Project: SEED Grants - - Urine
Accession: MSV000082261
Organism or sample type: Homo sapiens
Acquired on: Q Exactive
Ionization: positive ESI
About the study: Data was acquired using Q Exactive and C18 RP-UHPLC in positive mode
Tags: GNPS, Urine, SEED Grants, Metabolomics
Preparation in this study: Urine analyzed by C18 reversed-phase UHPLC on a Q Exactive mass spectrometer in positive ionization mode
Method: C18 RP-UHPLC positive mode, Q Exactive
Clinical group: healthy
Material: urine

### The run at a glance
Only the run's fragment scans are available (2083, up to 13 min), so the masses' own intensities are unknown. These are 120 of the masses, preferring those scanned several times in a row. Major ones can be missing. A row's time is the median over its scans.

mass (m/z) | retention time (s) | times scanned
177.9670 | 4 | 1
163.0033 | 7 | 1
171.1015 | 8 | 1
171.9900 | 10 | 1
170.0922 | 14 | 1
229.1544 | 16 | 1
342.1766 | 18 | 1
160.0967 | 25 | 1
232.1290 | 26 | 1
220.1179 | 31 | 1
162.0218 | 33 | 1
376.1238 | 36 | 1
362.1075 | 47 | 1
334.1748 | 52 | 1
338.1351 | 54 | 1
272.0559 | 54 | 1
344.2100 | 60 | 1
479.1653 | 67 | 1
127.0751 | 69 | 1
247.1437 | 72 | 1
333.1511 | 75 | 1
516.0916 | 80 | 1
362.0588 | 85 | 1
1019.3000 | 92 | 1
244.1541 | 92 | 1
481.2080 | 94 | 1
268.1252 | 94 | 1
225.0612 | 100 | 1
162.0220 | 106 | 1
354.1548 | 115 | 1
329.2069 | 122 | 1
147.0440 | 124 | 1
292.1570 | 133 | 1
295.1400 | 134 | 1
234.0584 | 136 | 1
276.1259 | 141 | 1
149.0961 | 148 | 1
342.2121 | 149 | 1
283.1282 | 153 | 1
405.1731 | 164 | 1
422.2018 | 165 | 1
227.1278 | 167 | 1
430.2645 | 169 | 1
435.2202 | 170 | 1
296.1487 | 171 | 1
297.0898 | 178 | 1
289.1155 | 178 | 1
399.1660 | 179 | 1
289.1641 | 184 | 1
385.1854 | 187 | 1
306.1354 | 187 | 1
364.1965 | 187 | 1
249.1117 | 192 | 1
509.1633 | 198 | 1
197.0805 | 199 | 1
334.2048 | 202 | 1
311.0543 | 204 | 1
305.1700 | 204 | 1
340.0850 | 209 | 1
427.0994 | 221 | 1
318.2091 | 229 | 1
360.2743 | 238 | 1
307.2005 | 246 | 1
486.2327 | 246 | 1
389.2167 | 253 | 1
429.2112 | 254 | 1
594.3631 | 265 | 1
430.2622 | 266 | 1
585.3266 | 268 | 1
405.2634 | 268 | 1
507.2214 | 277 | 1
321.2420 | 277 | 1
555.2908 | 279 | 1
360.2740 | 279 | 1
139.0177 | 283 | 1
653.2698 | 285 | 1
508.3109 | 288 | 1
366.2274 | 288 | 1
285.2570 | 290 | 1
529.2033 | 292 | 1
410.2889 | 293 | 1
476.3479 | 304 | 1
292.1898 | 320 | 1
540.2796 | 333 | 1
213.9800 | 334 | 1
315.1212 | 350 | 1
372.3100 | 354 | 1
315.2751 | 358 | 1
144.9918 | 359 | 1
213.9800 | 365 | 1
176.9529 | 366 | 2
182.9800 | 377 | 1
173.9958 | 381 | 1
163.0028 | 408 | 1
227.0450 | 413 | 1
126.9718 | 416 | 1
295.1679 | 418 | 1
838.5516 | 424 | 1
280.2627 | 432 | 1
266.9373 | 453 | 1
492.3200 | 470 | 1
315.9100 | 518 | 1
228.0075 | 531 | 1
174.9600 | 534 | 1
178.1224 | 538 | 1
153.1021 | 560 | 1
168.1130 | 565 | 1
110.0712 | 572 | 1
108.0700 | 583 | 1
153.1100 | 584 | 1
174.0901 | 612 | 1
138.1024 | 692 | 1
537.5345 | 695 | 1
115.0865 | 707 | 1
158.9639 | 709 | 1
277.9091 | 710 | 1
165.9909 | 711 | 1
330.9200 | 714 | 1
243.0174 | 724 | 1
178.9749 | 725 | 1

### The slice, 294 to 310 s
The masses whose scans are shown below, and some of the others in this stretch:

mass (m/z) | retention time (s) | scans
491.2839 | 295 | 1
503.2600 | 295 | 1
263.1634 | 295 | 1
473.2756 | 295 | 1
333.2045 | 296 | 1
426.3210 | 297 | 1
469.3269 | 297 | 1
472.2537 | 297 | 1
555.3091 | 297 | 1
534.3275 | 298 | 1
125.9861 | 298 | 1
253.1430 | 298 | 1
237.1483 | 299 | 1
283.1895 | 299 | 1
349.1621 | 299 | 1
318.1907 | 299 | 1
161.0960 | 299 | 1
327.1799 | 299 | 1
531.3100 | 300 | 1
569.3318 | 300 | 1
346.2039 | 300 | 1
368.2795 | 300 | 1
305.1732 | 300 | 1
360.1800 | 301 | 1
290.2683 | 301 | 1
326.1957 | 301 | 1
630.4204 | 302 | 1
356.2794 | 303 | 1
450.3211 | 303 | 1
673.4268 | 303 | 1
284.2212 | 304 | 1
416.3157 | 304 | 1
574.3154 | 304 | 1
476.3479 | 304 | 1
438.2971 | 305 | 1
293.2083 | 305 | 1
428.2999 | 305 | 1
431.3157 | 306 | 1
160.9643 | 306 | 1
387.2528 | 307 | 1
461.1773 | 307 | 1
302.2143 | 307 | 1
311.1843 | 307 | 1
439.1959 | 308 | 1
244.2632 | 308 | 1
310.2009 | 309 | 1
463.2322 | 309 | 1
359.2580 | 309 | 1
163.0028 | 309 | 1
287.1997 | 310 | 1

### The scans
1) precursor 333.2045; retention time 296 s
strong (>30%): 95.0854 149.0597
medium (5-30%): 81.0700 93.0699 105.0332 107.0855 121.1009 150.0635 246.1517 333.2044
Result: C18H30NaO4+; most likely C18H30O4 as [M+Na]+. No structure assigned. (p = 0.73).
Assigned peaks: 333.2044 C18H30NaO4+ precursor | 149.0597 C9H9O2+ | 121.1009 C9H13+ | 107.0855 C8H11+ | 105.0332 C7H5O+ | 95.0854 C7H11+ | 93.0699 C7H9+ | 81.0700 C6H9+

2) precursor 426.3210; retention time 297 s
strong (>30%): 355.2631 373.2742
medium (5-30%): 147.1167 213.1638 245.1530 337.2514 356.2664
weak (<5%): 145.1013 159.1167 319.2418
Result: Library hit: cholic acid; C24H40O5; [M+NH4]+; CC(CCC(=O)O)C1CCC2C3C(O)CC4CC(O)CCC4(C)C3CC(O)C12C. Compound class: Lipids and lipid-like molecules / Steroids and steroid derivatives.
Assigned peaks: 373.2742 C24H37O3+ | 355.2631 C24H35O2+ | 337.2514 C24H33O+ | 213.1638 C16H21+ | 159.1167 C12H15+ | 147.1167 C11H15+ | 145.1013 C11H13+

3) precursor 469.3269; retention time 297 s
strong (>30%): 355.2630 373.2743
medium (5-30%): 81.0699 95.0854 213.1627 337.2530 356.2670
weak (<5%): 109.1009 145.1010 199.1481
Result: C25H45N2O6+; most likely C25H41NO6 as [M+NH4]+. No structure assigned. (p = 0.83).
Assigned peaks: 373.2743 C24H37O3+ | 355.2630 C24H35O2+ | 337.2530 C24H33O+ | 213.1627 C16H21+ | 199.1481 C15H19+ | 145.1010 C11H13+ | 109.1009 C8H13+ | 95.0854 C7H11+ | 81.0699 C6H9+
Possible structures for C25H41NO6 [M+NH4]+ (probability): CC(CCC(=O)O)C1CCC2C3C(O)CC4CC(OC(N)=O)CCC4(C)C3CC(O)C12C (in silico): 22% | other: 78%

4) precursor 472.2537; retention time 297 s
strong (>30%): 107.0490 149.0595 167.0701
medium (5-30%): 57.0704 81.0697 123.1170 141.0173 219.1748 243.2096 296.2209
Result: C23H38NO9+; most likely C23H34O9 as [M+NH4]+. No structure assigned. (p = 0.89).
Assigned peaks: 296.2209 C17H30NO3+ | 219.1748 C15H23O+ | 167.0701 C9H11O3+ | 149.0595 C9H9O2+ | 141.0173 C6H5O4+ | 123.1170 C9H15+ | 107.0490 C7H7O+ | 81.0697 C6H9+ | 57.0704 C4H9+
Possible structures for C23H34O9 [M+NH4]+ (probability): CC(C)(C)c1cc(CCC(=O)OC2OC(C(=O)O)C(O)C(O)C2O)cc(C(C)(C)C)c1O (in silico): 19% | other: 81%

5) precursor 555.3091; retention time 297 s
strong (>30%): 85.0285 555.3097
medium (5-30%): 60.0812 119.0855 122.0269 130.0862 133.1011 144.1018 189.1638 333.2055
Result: Formula candidates: C28H47N2O7S+ 0.58. Under C28H47N2O7S+: peaks explained: 333.2055 C20H29O4+, 189.1638 C14H21+, 144.1018 C7H14NO2+, 133.1011 C10H13+, 130.0862 C6H12NO2+, 122.0269 C3H8NO2S+, 119.0855 C9H11+, 85.0285 C4H5O2+, 60.0812 C3H10N+. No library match.

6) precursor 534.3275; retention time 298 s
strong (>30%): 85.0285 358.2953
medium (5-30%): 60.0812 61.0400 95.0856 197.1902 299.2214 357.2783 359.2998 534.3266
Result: Precursor loses C6H8O6 to 358.2953. Formula candidates: C26H48NO10+ 0.80. Under C26H48NO10+: fragment formulas: 358.2953 C20H40NO4+, 357.2783 C24H37O2+, 299.2214 C17H31O4+, 197.1902 C13H25O+, 95.0856 C7H11+, 85.0285 C4H5O2+. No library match.

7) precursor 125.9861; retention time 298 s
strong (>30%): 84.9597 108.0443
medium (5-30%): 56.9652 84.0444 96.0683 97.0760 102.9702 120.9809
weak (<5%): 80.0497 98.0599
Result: No confident formula. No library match.

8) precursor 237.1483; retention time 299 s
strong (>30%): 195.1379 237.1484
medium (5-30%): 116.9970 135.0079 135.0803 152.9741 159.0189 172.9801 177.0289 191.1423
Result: The ion is C14H21O3+. (p = 0.99).
Assigned peaks: 237.1484 C14H21O3+ precursor | 195.1379 C12H19O2+ | 191.1423 C13H19O+ | 135.0803 C9H11O+

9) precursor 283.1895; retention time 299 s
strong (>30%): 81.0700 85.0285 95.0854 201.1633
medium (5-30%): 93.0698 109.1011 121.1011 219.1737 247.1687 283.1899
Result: The ion is C16H27O4+. This ion alone may not settle the call. (p = 0.97).
Assigned peaks: 283.1899 C16H27O4+ precursor | 247.1687 C16H23O2+ | 219.1737 C15H23O+ | 201.1633 C15H21+ | 121.1011 C9H13+ | 109.1011 C8H13+ | 95.0854 C7H11+ | 93.0698 C7H9+ | 85.0285 C4H5O2+ | 81.0700 C6H9+

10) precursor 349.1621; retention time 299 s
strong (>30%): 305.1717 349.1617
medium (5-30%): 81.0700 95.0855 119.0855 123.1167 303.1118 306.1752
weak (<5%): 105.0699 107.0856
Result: Ion formula probably C17H26NaO6+. (p = 0.88).
Assigned peaks: 349.1617 C17H26NaO6+ precursor | 305.1717 C16H26NaO4+ | 123.1167 C9H15+ | 119.0855 C9H11+ | 107.0856 C8H11+ | 105.0699 C8H9+ | 95.0855 C7H11+ | 81.0700 C6H9+

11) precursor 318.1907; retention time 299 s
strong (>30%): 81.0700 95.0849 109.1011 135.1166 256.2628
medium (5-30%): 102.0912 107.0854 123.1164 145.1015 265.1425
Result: Ion formula probably C15H28NO6+. (p = 0.59).
Assigned peaks: 265.1425 C15H21O4+ | 145.1015 C11H13+ | 135.1166 C10H15+ | 123.1164 C9H15+ | 109.1011 C8H13+ | 107.0854 C8H11+ | 102.0912 C5H12NO+ | 95.0849 C7H11+ | 81.0700 C6H9+

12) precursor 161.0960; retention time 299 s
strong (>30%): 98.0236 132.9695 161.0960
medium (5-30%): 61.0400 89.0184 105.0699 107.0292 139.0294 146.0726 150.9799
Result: Ion formula probably C11H13O+. Some main peaks are unassigned, so the spectrum may be mixed.

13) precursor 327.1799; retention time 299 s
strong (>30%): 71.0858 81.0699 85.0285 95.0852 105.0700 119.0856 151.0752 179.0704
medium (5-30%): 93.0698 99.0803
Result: C17H27O6+; most likely C17H26O6 as [M+H]+. No structure assigned. (p = 0.82).
Assigned peaks: 179.0704 C10H11O3+ | 151.0752 C9H11O2+ | 119.0856 C9H11+ | 105.0700 C8H9+ | 99.0803 C6H11O+ | 95.0852 C7H11+ | 93.0698 C7H9+ | 85.0285 C4H5O2+ | 81.0699 C6H9+ | 71.0858 C5H11+

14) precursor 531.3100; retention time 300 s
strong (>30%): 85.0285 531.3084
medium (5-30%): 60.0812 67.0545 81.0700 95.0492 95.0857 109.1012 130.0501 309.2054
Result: Formula candidates: C26H47N2O7S+ 0.54. Under C26H47N2O7S+: peaks explained: 309.2054 C18H29O4+, 130.0501 C5H8NO3+, 109.1012 C8H13+, 95.0857 C7H11+, 95.0492 C6H7O+, 85.0285 C4H5O2+, 81.0700 C6H9+, 67.0545 C5H7+, 60.0812 C3H10N+. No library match.

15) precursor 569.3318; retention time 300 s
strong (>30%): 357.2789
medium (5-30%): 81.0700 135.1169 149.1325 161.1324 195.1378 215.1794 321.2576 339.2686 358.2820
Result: Likely CC(CCC(=O)O)C1CCC2C3C(O)CC4CC(OC5OC(C(=O)O)C(O)C(O)C5O)CCC4(C)C3CCC12C or a close isomer (C30H48O10, [M+H]+). (p = 0.86). Class: Steroids and steroid derivatives.
Assigned peaks: 357.2789 C24H37O2+ | 339.2686 C24H35O+ | 215.1794 C16H23+ | 195.1378 C12H19O2+ | 161.1324 C12H17+ | 149.1325 C11H17+ | 135.1169 C10H15+ | 81.0700 C6H9+

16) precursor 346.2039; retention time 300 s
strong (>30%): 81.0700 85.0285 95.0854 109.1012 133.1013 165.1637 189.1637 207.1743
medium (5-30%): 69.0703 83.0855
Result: The ion is C17H32NO4S+. (p = 0.97).
Assigned peaks: 207.1743 C14H23O+ | 189.1637 C14H21+ | 165.1637 C12H21+ | 133.1013 C10H13+ | 109.1012 C8H13+ | 95.0854 C7H11+ | 85.0285 C4H5O2+ | 83.0855 C6H11+ | 81.0700 C6H9+ | 69.0703 C5H9+

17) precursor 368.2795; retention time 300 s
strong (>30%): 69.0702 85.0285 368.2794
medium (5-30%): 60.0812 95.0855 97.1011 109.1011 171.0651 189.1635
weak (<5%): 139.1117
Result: Fragments are those of a acylcarnitine. Mass fits CAR 14:2, C21H37NO4, as [M+H]+.
Assigned peaks: 368.2794 C21H38NO4+ precursor | 189.1635 C14H21+ | 171.0651 C8H11O4+ | 139.1117 C9H15O+ | 109.1011 C8H13+ | 97.1011 C7H13+ | 95.0855 C7H11+ | 85.0285 C4H5O2+ | 69.0702 C5H9+ | 60.0812 C3H10N+

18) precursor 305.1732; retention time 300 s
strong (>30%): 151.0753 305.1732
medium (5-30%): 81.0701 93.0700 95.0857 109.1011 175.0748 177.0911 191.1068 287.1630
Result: The ion is C18H25O4+. (p = 1.00). Class: Benzopyrans.
Assigned peaks: 305.1732 C18H25O4+ precursor | 287.1630 C18H23O3+ | 191.1068 C12H15O2+ | 177.0911 C11H13O2+ | 175.0748 C11H11O2+ | 151.0753 C9H11O2+ | 109.1011 C8H13+ | 95.0857 C7H11+ | 93.0700 C7H9+ | 81.0701 C6H9+

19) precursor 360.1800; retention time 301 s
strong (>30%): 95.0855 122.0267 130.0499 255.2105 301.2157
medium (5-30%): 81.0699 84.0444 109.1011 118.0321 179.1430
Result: By mass alone: 130.0499 C5H8NO3+, 109.1011 C8H13+, 95.0855 C7H11+, 84.0444 C4H6NO+, 81.0699 C6H9+. Commonly read as 84.0444 (glutamate or glutamine fragment), though other structures fit. No confident formula. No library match.

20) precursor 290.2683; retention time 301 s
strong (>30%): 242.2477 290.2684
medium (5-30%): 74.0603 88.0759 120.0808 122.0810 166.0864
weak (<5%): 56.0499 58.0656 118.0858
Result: C16H36NO3+; most likely C16H35NO3 as [M+H]+. No structure assigned. (p = 0.86). Class: Organonitrogen compounds.
Assigned peaks: 290.2684 C16H36NO3+ precursor | 242.2477 C15H32NO+ | 122.0810 C4H12NO3+ | 118.0858 C5H12NO2+ | 88.0759 C4H10NO+ | 74.0603 C3H8NO+ | 58.0656 C3H8N+ | 56.0499 C3H6N+
Possible structures for C16H35NO3 [M+H]+ (probability): N,N-bis(2-hydroxyethyl)dodecan-1-amine oxide, CCCCCCCCCCCC[N+]([O-])(CCO)CCO: 49% | other: 51%

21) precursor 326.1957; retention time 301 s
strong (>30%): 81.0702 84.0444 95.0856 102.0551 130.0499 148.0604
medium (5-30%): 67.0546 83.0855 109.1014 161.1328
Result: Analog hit: 3-hydroxylauroyl glutamic acid | CCCCCCCCCC(O)CC(=O)NC(CCC(=O)O)C(=O)O | [M+H-H2O]+ | delta -2.0157 | -H2. That gives C17H28NO5+. The formula is firmer than the structure.
Assigned peaks: 161.1328 C12H17+ | 148.0604 C5H10NO4+ | 130.0499 C5H8NO3+ | 109.1014 C8H13+ | 102.0551 C4H8NO2+ | 95.0856 C7H11+ | 84.0444 C4H6NO+ | 83.0855 C6H11+ | 81.0702 C6H9+ | 67.0546 C5H7+

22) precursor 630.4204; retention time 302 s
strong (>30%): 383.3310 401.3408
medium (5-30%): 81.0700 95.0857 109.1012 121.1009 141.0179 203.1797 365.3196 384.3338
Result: C33H60NO10+; most likely C33H56O10 as [M+NH4]+. No structure assigned. (p = 0.96). Class: Steroids and steroid derivatives.
Assigned peaks: 401.3408 C27H45O2+ | 203.1797 C15H23+ | 141.0179 C6H5O4+ | 121.1009 C9H13+ | 109.1012 C8H13+ | 95.0857 C7H11+ | 81.0700 C6H9+

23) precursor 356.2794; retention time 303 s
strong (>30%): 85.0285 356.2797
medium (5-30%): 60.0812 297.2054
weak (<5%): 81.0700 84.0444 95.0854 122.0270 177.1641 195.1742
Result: [M+H]+ of CAR 13:1, C20H37NO4 (rule-based lipid annotation).
Assigned peaks: 356.2797 C20H38NO4+ precursor | 297.2054 C17H29O4+ | 85.0285 C4H5O2+ | 84.0444 C4H6NO+ | 60.0812 C3H10N+

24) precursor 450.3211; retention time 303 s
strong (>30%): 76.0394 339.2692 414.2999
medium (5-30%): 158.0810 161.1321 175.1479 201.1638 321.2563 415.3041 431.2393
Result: [M+H]+ of Glycoursodeoxycholic acid (C26H43NO5); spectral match. CC(CCC(=O)NCC(=O)O)C1CCC2C3C(O)CC4CC(O)CCC4(C)C3CCC12C. Belongs to Lipids and lipid-like molecules > Steroids and steroid derivatives.
Assigned peaks: 414.2999 C26H40NO3+ | 339.2692 C24H35O+ | 321.2563 C24H33+ | 201.1638 C15H21+ | 175.1479 C13H19+ | 161.1321 C12H17+ | 158.0810 C7H12NO3+ | 76.0394 C2H6NO2+

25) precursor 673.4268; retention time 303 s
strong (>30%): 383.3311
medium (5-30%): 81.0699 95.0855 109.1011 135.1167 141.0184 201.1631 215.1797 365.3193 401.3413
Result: By mass alone: 141.0184 C6H5O4+, 135.1167 C10H15+, 109.1011 C8H13+, 95.0855 C7H11+, 81.0699 C6H9+. No confident formula. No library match.

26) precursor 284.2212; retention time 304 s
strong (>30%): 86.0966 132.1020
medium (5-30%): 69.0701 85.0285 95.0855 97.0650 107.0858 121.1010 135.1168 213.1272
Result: The ion is C16H30NO3+. (p = 1.00). Class: Carboxylic acids and derivatives.
Assigned peaks: 135.1168 C10H15+ | 132.1020 C6H14NO2+ | 121.1010 C9H13+ | 107.0858 C8H11+ | 97.0650 C6H9O+ | 95.0855 C7H11+ | 86.0966 C5H12N+ | 85.0285 C4H5O2+ | 69.0701 C5H9+

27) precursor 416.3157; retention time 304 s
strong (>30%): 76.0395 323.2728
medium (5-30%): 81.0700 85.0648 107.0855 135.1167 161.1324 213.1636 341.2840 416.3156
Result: The ion is C26H42NO3+. (p = 1.00). Class: Steroids and steroid derivatives.
Assigned peaks: 416.3156 C26H42NO3+ precursor | 341.2840 C24H37O+ | 323.2728 C24H35+ | 213.1636 C16H21+ | 161.1324 C12H17+ | 135.1167 C10H15+ | 107.0855 C8H11+ | 85.0648 C5H9O+ | 81.0700 C6H9+ | 76.0395 C2H6NO2+

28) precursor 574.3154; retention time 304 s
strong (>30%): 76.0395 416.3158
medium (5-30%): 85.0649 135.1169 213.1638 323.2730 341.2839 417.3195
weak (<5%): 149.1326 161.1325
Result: Formula candidates: C35H44NO6+ 0.62; C27H48N3O8S+ 0.10. Under C35H44NO6+: peaks explained: 341.2839 C24H37O+, 323.2730 C24H35+, 213.1638 C16H21+, 161.1325 C12H17+, 149.1326 C11H17+, 135.1169 C10H15+, 85.0649 C5H9O+, 76.0395 C2H6NO2+. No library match.

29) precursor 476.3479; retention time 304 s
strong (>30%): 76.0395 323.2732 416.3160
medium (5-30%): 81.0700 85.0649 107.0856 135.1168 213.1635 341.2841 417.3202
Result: C27H46N3O4+; most likely C27H45N3O4 as [M+H]+. No structure assigned. (p = 0.96). Class: Steroids and steroid derivatives.
Assigned peaks: 416.3160 C26H42NO3+ | 341.2841 C24H37O+ | 323.2732 C24H35+ | 213.1635 C16H21+ | 135.1168 C10H15+ | 107.0856 C8H11+ | 85.0649 C5H9O+ | 81.0700 C6H9+ | 76.0395 C2H6NO2+
Possible structures for C27H45N3O4 [M+H]+ (probability): CC(CCC(=O)NCC(=O)O)C1CCC2C3CCC4CC(NC(N)=O)CCC4(C)C3CCC12C (in silico): 15% | other: 85%

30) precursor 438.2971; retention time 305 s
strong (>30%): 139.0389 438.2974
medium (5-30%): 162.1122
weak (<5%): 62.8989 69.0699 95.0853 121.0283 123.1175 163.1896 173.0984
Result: The ion is C26H41NNaO3+. This ion alone may not settle the call. (p = 0.98).
Assigned peaks: 438.2974 C26H41NNaO3+ precursor | 162.1122 C7H16NO3+ | 139.0389 C7H7O3+ | 123.1175 C9H15+ | 121.0283 C7H5O2+ | 95.0853 C7H11+ | 69.0699 C5H9+

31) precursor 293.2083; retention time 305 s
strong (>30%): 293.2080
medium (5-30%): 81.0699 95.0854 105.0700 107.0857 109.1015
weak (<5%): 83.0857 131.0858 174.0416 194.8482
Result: The ion is C16H30NaO3+. This ion alone may not settle the call. (p = 0.93).
Assigned peaks: 293.2080 C16H30NaO3+ precursor | 131.0858 C10H11+ | 109.1015 C8H13+ | 107.0857 C8H11+ | 105.0700 C8H9+ | 95.0854 C7H11+ | 83.0857 C6H11+ | 81.0699 C6H9+

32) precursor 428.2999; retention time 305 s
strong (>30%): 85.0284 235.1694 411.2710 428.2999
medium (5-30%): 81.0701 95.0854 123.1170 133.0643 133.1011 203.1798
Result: Level 3: CAR 16:2;O2 | C23H41NO6 | [M+H]+. The places of the oxygens and of any double bond are not determined.
Assigned peaks: 428.2999 C23H42NO6+ precursor | 235.1694 C15H23O2+ | 203.1798 C15H23+ | 133.1011 C10H13+ | 133.0643 C9H9O+ | 123.1170 C9H15+ | 95.0854 C7H11+ | 85.0284 C4H5O2+ | 81.0701 C6H9+

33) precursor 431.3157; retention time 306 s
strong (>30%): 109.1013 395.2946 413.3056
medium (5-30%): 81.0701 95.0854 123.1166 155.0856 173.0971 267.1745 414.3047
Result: The ion is C27H43O4+. (p = 0.95).
Assigned peaks: 413.3056 C27H41O3+ | 395.2946 C27H39O2+ | 155.0856 C12H11+ | 123.1166 C9H15+ | 109.1013 C8H13+ | 95.0854 C7H11+ | 81.0701 C6H9+

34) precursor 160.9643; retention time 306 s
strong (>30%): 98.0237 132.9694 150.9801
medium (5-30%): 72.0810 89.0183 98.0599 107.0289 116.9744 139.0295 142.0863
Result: Precursor loses CO to 132.9694, CO2 to 116.9744. No confident formula. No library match.

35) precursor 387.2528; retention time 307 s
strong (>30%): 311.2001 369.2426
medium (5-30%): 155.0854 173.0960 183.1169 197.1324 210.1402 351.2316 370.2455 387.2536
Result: The ion is C24H35O4+. (p = 1.00). Class: Steroids and steroid derivatives.
Assigned peaks: 387.2536 C24H35O4+ precursor | 369.2426 C24H33O3+ | 351.2316 C24H31O2+ | 311.2001 C21H27O2+ | 210.1402 C16H18+• | 197.1324 C15H17+ | 183.1169 C14H15+ | 173.0960 C12H13O+ | 155.0854 C12H11+

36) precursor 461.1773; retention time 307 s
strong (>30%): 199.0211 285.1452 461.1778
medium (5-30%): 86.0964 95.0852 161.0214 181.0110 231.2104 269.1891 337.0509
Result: C22H30NaO9+; most likely C22H30O9 as [M+Na]+. No structure assigned. (p = 0.94). Class: Organooxygen compounds.
Assigned peaks: 461.1778 C22H30NaO9+ precursor | 285.1452 C16H22NaO3+ | 269.1891 C19H25O+ | 231.2104 C17H27+ | 199.0211 C6H8NaO6+ | 181.0110 C6H6NaO5+ | 161.0214 C7H6NaO3+ | 95.0852 C7H11+

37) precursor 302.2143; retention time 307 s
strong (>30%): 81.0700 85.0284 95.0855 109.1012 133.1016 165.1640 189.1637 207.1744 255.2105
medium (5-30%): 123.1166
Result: Ion formula probably C16H32NO2S+. This scan alone may not settle the call. (p = 0.79).
Assigned peaks: 207.1744 C14H23O+ | 189.1637 C14H21+ | 165.1640 C12H21+ | 133.1016 C10H13+ | 123.1166 C9H15+ | 109.1012 C8H13+ | 95.0855 C7H11+ | 85.0284 C4H5O2+ | 81.0700 C6H9+

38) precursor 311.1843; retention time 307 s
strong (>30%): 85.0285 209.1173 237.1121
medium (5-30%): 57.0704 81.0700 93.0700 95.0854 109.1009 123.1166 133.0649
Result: C17H27O5+; most likely C17H26O5 as [M+H]+. No structure assigned. This scan alone may not settle the call. (p = 0.79).
Assigned peaks: 237.1121 C13H17O4+ | 209.1173 C12H17O3+ | 133.0649 C9H9O+ | 123.1166 C9H15+ | 109.1009 C8H13+ | 95.0854 C7H11+ | 93.0700 C7H9+ | 85.0285 C4H5O2+ | 81.0700 C6H9+ | 57.0704 C4H9+

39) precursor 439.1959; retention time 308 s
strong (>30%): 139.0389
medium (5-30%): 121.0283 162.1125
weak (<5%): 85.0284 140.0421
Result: Comes out with scan 36, and together they fit one molecule, C22H30O9, as [M+Na]+ there and [M+H]+ here. So this ion is probably C22H31O9+.
Assigned peaks: 139.0389 C7H7O3+ | 121.0283 C7H5O2+

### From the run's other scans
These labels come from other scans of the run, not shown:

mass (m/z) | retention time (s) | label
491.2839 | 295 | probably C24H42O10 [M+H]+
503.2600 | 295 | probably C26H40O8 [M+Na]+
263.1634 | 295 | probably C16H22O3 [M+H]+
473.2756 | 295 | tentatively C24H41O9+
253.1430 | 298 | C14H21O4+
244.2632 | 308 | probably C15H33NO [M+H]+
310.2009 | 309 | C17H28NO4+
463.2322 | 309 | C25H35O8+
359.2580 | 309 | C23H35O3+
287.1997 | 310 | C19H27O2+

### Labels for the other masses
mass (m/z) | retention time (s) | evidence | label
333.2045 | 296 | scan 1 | probably C18H30O4 [M+Na]+
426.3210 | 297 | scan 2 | putatively cholic acid, C24H40O5 [M+NH4]+
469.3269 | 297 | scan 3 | probably C25H41NO6 [M+NH4]+
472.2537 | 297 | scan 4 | probably C23H34O9 [M+NH4]+
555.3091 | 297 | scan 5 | unlabelled
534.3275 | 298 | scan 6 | unlabelled
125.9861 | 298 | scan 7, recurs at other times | unlabelled (perhaps background, or a peak's tail)
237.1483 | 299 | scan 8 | C14H21O3+
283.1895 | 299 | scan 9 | probably C16H27O4+
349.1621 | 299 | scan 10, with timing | probably [M+Na]+ of the molecule that gives 327.1799 (C17H26O6)
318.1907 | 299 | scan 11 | tentatively C15H28NO6+
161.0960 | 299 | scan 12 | tentatively C11H13O+ (the spectrum may be mixed)
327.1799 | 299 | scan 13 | probably C17H26O6 [M+H]+
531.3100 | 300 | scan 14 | unlabelled
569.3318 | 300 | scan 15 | likely CC(CCC(=O)O)C1CCC2C3C(O)CC4CC(OC5OC(C(=O)O)C(O)C(O)C5O)CCC4(C)C3CCC12C or an isomer, C30H48O10 [M+H]+
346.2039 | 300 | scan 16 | C17H32NO4S+
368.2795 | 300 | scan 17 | CAR 14:2, C21H37NO4 [M+H]+
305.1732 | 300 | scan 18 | C18H25O4+
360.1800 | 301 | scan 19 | unlabelled
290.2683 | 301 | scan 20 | probably C16H35NO3 [M+H]+
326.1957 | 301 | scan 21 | C17H28NO5+
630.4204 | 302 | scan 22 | probably C33H56O10 [M+NH4]+
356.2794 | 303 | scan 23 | CAR 13:1, C20H37NO4 [M+H]+
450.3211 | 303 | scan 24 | putatively Glycoursodeoxycholic acid, C26H43NO5 [M+H]+
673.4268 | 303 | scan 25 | unlabelled
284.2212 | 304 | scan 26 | C16H30NO3+
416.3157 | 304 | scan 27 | C26H42NO3+
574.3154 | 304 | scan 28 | unlabelled
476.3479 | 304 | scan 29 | probably C27H45N3O4 [M+H]+
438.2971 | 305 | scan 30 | probably C26H41NNaO3+
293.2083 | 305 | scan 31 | probably C16H30NaO3+
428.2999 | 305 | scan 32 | CAR 16:2;O2, C23H41NO6 [M+H]+
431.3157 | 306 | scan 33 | C27H43O4+
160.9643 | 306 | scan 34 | unlabelled
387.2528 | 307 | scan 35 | C24H35O4+
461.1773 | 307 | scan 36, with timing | probably [M+Na]+ of the molecule that gives 439.1959 (C22H30O9)
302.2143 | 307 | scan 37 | tentatively C16H32NO2S+
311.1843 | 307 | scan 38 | probably C17H26O5 [M+H]+
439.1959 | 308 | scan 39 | probably C22H30O9 [M+H]+
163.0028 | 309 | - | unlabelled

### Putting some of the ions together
- At 299 s, 2 masses probably come from one molecule, C17H26O6: 327.1799 [M+H]+ and 349.1621 [M+Na]+.
- At 308 s, 2 masses probably come from one molecule, C22H30O9: 439.1959 [M+H]+ and 461.1773 [M+Na]+.